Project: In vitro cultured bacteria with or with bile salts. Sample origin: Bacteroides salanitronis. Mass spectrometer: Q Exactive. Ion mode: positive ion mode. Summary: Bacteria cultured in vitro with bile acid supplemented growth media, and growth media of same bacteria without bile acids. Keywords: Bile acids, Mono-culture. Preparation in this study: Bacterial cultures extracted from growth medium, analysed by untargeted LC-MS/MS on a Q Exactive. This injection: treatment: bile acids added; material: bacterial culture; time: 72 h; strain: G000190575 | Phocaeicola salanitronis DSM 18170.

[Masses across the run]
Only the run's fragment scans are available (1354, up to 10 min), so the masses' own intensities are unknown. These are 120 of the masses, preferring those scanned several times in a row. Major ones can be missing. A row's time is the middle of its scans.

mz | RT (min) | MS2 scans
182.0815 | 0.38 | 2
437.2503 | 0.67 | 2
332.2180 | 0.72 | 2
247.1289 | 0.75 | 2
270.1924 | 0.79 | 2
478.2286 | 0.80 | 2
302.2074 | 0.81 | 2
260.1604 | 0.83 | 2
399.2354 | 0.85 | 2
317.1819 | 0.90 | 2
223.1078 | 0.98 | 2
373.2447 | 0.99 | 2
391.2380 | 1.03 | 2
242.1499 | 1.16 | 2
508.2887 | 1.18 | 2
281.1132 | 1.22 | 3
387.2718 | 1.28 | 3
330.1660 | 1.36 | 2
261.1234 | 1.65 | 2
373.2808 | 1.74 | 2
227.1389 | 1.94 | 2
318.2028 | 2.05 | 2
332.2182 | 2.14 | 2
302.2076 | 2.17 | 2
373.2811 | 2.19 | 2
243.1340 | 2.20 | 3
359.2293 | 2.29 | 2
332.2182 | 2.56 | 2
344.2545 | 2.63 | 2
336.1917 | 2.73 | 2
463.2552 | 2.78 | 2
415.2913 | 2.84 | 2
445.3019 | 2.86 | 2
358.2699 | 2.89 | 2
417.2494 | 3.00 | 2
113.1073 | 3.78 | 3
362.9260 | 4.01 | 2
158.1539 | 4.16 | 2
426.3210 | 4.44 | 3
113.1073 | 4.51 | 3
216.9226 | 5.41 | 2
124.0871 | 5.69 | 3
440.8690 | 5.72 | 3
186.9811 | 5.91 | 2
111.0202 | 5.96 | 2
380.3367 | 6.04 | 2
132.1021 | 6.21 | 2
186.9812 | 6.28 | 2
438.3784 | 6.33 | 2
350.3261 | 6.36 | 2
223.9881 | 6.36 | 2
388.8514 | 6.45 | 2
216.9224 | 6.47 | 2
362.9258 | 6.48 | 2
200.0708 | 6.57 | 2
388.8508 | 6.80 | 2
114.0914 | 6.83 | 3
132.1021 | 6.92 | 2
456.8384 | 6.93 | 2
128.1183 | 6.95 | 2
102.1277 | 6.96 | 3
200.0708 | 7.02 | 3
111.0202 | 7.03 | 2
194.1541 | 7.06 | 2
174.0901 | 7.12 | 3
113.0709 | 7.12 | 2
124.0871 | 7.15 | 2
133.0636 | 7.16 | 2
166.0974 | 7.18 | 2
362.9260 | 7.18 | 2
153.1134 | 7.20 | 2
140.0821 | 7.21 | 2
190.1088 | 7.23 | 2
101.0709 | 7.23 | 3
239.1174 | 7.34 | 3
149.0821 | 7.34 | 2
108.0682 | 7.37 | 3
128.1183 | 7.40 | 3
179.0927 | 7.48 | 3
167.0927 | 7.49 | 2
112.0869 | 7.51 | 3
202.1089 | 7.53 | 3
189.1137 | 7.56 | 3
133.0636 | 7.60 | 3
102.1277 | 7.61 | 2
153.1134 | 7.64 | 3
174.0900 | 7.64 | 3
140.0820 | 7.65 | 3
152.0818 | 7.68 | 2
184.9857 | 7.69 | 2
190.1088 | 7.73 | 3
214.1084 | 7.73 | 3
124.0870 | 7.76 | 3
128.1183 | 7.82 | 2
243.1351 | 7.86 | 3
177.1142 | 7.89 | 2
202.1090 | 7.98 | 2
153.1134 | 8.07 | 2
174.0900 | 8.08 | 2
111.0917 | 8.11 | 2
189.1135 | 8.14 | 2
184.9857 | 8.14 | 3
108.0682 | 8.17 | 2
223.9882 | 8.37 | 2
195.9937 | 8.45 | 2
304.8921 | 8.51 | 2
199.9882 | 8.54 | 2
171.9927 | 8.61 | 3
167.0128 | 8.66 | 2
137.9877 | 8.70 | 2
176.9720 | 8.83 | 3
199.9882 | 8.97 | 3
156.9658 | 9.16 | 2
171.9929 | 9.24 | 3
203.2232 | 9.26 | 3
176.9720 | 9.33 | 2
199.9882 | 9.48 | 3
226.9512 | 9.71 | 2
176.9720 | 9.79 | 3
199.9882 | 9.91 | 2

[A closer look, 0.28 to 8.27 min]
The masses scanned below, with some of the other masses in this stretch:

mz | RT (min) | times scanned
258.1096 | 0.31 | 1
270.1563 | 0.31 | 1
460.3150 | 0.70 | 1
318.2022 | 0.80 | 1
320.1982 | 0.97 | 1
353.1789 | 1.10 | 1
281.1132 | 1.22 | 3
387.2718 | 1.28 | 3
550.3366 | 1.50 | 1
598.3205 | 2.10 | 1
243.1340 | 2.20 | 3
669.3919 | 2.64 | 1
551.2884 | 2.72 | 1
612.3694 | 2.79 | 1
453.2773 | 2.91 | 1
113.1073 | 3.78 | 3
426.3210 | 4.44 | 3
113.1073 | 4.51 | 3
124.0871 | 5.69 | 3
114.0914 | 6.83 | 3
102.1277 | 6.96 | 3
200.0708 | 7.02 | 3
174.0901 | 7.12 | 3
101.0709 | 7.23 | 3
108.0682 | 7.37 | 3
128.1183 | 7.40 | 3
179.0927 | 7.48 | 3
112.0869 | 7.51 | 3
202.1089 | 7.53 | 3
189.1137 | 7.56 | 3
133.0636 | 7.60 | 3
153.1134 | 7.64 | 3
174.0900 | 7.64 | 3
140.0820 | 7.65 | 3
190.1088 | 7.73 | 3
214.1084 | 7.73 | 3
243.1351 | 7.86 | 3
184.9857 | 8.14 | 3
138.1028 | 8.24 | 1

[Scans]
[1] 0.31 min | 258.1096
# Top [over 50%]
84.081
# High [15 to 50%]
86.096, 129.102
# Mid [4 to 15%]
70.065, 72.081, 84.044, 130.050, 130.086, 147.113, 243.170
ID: Ion formula C8H21NO6P+; adduct and structure open. A better scan would help confirm this. Confidence 0.90.
Fragment ions: 70.065 C4H8N+; 72.081 C4H10N+ (loss of C4H11O6P); 84.044 C4H6NO+; 84.081 C5H10N+; 86.096 C5H12N+ (loss of C3H9O6P); 130.050 C5H8NO3+; 130.086 C6H12NO2+

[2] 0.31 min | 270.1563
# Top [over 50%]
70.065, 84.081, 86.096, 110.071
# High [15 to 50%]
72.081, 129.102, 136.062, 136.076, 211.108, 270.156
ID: Candidate ion formulas, none certain: C11H20N5O3+ 0.84. Top candidate: [M+H]+ of C11H19N5O3. If C11H20N5O3+: assigned product ions: 211.108 C10H15N2O3+, 136.076 C8H10NO+, 136.062 C5H6N5+, 129.102 C6H13N2O+, 110.071 C5H8N3+, 86.096 C5H12N+, 84.081 C5H10N+, 72.081 C4H10N+, 70.065 C4H8N+.

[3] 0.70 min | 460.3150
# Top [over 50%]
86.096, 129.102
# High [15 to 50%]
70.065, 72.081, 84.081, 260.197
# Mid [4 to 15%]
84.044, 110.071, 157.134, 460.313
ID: C21H42N5O6+; most likely C21H41N5O6 as [M+H]+. No structure assigned. Confidence 0.80.
Fragment ions: 70.065 C4H8N+; 72.081 C4H10N+; 84.044 C4H6NO+; 84.081 C5H10N+; 86.096 C5H12N+; 110.071 C5H8N3+; 129.102 C6H13N2O+; 157.134 C8H17N2O+; 260.197 C12H26N3O3+; 460.313 C21H42N5O6+ (precursor)

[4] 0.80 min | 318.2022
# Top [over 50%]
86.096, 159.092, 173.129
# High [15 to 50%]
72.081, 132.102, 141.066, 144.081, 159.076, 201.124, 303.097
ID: C14H28N3O5+; most likely C14H27N3O5 as [M+H]+. No structure assigned. Confidence 0.79.
Fragment ions: 72.081 C4H10N+; 86.096 C5H12N+; 132.102 C6H14NO2+ (loss of C8H14N2O3); 141.066 C6H9N2O2+ (loss of C8H19NO3); 144.081 C10H10N+; 159.076 C6H11N2O3+ (loss of C8H17NO2); 159.092 C10H11N2+; 173.129 C8H17N2O2+ (loss of C6H11NO3); 201.124 C9H17N2O3+ (loss of C5H11NO2)
Ranked candidates for C14H27N3O5 [M+H]+: Ser-Ile-Val, CCC(C)C(NC(=O)C(N)CO)C(=O)NC(C(=O)O)C(C)C 20%; Ser-Val-Ile, CCC(C)C(NC(=O)C(NC(=O)C(N)CO)C(C)C)C(=O)O 8%; Leu-Ser-Val, CC(C)CC(N)C(=O)NC(CO)C(=O)NC(C(=O)O)C(C)C 6%; Ser-Leu-Val, CC(C)CC(NC(=O)C(N)CO)C(=O)NC(C(=O)O)C(C)C 6%; Val-Ser-Ile, CCC(C)C(NC(=O)C(CO)NC(=O)C(N)C(C)C)C(=O)O 6%; none of these 54%

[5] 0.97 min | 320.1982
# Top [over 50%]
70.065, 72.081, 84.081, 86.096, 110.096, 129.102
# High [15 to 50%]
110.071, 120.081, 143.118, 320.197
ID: Candidate ion formulas, none certain: C17H26N3O3+ 0.56. Top candidate: [M+H]+ of C17H25N3O3. If C17H26N3O3+: assigned product ions: 143.118 C7H15N2O+, 129.102 C6H13N2O+, 120.081 C8H10N+, 110.096 C7H12N+, 110.071 C5H8N3+, 86.096 C5H12N+, 84.081 C5H10N+, 72.081 C4H10N+, 70.065 C4H8N+.

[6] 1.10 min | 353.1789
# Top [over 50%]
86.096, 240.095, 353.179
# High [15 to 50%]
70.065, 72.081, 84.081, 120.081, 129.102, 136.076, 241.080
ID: Small ions: 136.076 C8H10NO+, 129.102 C6H13N2O+, 120.081 C8H10N+, 86.096 C5H12N+, 84.081 C5H10N+, 72.081 C4H10N+, 70.065 C4H8N+. Often a marker: 136.076 (tyrosine immonium), 120.081 (phenylalanine immonium), 86.096 (leucine or isoleucine immonium); isomers are possible.

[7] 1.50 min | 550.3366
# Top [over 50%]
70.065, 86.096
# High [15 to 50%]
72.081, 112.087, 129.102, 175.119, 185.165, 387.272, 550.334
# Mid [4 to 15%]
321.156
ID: Small ions: 129.102 C6H13N2O+, 112.087 C5H10N3+, 86.096 C5H12N+, 72.081 C4H10N+, 70.065 C4H8N+. Often a marker: 86.096 (leucine or isoleucine immonium), 70.065 (proline immonium); isomers are possible.

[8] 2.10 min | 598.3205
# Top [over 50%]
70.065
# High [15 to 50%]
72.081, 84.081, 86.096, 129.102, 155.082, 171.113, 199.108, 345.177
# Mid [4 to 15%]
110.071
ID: Ion formula probably C26H44N7O9+. The call may need more than this one scan. Confidence 0.53.
Fragment ions: 70.065 C4H8N+; 72.081 C4H10N+; 84.081 C5H10N+; 86.096 C5H12N+; 110.071 C5H8N3+; 129.102 C6H13N2O+; 155.082 C7H11N2O2+; 171.113 C8H15N2O2+; 199.108 C9H15N2O3+; 345.177 C14H25N4O6+

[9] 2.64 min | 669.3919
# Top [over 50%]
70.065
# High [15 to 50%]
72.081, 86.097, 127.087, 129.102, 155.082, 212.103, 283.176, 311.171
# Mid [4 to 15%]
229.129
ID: Small ions: 155.082 C7H11N2O2+, 129.102 C6H13N2O+, 127.087 C6H11N2O+, 86.097 C5H12N+, 72.081 C4H10N+, 70.065 C4H8N+. Often a marker: 86.097 (leucine or isoleucine immonium), 70.065 (proline immonium); isomers are possible.

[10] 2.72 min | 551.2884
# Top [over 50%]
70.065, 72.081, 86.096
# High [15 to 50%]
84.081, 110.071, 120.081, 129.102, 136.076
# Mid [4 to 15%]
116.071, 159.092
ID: Candidate ion formulas, none certain: C33H40N2NaO4+ 0.57. Top candidate: [M+Na]+ of C33H40N2O4. If C33H40N2NaO4+: fragment formulas: 159.092 C10H11N2+, 136.076 C8H10NO+, 129.102 C6H13N2O+, 120.081 C8H10N+, 116.071 C5H10NO2+, 86.096 C5H12N+, 84.081 C5H10N+, 72.081 C4H10N+, 70.065 C4H8N+.

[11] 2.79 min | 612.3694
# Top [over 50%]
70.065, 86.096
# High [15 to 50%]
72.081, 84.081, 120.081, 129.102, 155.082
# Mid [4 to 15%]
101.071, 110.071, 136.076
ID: Small ions: 155.082 C7H11N2O2+, 136.076 C8H10NO+, 129.102 C6H13N2O+, 120.081 C8H10N+, 110.071 C5H8N3+, 101.071 C4H9N2O+, 86.096 C5H12N+, 84.081 C5H10N+, 72.081 C4H10N+, 70.065 C4H8N+. Often a marker: 120.081 (phenylalanine immonium), 86.096 (leucine or isoleucine immonium), 84.081 (lysine or pipecolate immonium); isomers are possible.

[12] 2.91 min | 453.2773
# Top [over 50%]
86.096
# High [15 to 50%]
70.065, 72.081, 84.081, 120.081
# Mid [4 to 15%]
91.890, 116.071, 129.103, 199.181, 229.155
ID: Small ions: 129.103 C6H13N2O+, 120.081 C8H10N+, 116.071 C5H10NO2+, 86.096 C5H12N+, 84.081 C5H10N+, 72.081 C4H10N+, 70.065 C4H8N+. Often a marker: 120.081 (phenylalanine immonium), 86.096 (leucine or isoleucine immonium), 84.081 (lysine or pipecolate immonium); isomers are possible.

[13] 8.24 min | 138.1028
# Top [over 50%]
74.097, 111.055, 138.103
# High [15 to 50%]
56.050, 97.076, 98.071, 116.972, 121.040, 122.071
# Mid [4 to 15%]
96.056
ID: Ion formula probably C7H12N3+. May be an in-source fragment.

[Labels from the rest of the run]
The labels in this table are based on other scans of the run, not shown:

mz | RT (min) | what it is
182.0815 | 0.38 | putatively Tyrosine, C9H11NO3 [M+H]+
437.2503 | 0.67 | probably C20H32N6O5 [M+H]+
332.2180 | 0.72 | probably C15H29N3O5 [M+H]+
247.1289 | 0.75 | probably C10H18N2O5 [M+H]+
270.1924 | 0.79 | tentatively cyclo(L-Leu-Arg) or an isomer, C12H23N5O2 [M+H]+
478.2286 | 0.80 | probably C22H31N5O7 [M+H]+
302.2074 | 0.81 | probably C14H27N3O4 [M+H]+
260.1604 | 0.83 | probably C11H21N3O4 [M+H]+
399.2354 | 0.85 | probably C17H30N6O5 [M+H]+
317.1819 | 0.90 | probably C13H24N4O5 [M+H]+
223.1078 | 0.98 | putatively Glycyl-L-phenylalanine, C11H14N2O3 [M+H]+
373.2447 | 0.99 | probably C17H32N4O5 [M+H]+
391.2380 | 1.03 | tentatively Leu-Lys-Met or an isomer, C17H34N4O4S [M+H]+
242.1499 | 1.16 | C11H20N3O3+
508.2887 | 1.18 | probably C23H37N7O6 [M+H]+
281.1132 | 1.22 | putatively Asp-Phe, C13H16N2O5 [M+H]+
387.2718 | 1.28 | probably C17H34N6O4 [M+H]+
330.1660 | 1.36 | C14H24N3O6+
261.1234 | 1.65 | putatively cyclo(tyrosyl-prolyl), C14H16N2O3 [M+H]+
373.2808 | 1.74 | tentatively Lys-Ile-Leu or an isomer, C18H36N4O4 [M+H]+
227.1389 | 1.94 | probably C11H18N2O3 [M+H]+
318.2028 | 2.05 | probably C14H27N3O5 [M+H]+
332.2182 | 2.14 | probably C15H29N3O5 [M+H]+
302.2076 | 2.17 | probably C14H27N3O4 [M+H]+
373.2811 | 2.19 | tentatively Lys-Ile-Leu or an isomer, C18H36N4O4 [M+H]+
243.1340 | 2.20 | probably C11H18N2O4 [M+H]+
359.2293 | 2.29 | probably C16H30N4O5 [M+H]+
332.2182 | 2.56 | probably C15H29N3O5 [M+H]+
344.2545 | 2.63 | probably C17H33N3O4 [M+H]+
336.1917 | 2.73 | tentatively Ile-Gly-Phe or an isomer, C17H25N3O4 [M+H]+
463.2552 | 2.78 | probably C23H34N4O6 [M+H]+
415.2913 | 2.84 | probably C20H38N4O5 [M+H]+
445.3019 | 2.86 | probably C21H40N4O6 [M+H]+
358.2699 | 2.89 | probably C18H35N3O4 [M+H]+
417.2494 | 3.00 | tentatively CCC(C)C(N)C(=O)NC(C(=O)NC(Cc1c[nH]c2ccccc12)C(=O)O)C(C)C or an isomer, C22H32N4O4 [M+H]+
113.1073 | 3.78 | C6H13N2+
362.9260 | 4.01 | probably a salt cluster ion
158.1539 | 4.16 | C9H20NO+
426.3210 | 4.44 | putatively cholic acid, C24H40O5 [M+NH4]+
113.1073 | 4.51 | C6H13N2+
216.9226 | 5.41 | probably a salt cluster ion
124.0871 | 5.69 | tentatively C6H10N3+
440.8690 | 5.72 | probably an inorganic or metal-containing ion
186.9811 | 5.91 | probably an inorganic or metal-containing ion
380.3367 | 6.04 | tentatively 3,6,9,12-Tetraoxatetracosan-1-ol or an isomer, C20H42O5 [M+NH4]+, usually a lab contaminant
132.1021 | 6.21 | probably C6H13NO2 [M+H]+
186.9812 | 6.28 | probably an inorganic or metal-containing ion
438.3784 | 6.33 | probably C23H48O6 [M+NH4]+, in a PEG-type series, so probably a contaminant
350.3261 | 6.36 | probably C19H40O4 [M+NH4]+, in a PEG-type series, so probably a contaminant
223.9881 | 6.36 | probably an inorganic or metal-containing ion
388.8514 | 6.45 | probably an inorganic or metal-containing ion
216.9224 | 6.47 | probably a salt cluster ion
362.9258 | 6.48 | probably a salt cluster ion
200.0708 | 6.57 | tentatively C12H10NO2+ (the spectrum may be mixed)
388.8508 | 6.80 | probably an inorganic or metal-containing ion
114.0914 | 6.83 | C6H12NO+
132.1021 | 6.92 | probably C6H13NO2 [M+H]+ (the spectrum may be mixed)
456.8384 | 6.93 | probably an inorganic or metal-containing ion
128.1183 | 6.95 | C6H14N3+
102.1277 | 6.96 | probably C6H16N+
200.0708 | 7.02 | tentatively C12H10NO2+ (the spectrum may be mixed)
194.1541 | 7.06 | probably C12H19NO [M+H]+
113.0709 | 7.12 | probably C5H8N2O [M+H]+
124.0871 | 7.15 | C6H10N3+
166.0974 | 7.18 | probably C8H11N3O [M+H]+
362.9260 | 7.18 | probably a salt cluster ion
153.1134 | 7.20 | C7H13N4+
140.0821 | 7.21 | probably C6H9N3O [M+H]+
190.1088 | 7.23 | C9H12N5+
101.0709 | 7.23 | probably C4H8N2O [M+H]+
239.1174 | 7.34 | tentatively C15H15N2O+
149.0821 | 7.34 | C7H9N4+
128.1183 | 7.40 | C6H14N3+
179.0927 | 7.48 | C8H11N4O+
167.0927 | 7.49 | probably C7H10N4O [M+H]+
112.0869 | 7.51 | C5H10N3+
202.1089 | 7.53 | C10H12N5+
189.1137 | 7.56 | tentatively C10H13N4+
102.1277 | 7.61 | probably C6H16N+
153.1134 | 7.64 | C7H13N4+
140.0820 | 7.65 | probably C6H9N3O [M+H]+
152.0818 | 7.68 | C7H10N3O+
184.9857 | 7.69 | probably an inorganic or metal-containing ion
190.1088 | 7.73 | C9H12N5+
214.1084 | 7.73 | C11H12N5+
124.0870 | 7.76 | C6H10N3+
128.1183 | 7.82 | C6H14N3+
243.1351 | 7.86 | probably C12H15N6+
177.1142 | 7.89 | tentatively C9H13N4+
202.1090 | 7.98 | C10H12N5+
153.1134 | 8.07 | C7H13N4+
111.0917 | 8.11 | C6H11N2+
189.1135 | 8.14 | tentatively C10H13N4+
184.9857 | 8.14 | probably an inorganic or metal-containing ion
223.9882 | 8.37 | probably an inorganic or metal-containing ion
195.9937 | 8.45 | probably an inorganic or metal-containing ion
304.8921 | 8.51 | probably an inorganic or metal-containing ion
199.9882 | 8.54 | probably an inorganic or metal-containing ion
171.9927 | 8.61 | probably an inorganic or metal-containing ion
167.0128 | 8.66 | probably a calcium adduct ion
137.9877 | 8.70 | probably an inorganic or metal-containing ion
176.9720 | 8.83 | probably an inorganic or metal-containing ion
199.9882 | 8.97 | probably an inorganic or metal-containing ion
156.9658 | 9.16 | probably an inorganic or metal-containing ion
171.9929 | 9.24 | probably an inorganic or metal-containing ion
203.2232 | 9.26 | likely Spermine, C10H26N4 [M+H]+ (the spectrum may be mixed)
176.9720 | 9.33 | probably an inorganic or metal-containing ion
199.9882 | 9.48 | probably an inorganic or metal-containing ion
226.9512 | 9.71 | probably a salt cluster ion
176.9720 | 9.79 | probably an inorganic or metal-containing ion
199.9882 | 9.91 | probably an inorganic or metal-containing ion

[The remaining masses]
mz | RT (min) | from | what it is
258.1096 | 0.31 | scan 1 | probably C8H21NO6P+
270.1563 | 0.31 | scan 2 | not assigned
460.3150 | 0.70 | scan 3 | probably C21H41N5O6 [M+H]+
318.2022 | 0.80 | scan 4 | probably C14H27N3O5 [M+H]+
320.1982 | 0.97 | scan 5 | not assigned
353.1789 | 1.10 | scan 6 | not assigned
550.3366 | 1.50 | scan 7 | not assigned
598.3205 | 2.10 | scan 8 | tentatively C26H44N7O9+
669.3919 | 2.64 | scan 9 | not assigned
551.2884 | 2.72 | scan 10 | not assigned
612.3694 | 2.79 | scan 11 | not assigned
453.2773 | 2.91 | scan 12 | not assigned
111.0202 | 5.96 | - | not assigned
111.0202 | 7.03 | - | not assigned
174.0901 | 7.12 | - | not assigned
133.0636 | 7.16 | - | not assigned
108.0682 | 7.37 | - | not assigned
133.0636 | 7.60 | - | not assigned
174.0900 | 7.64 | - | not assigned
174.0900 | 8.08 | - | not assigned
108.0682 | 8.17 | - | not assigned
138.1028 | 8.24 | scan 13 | tentatively C7H12N3+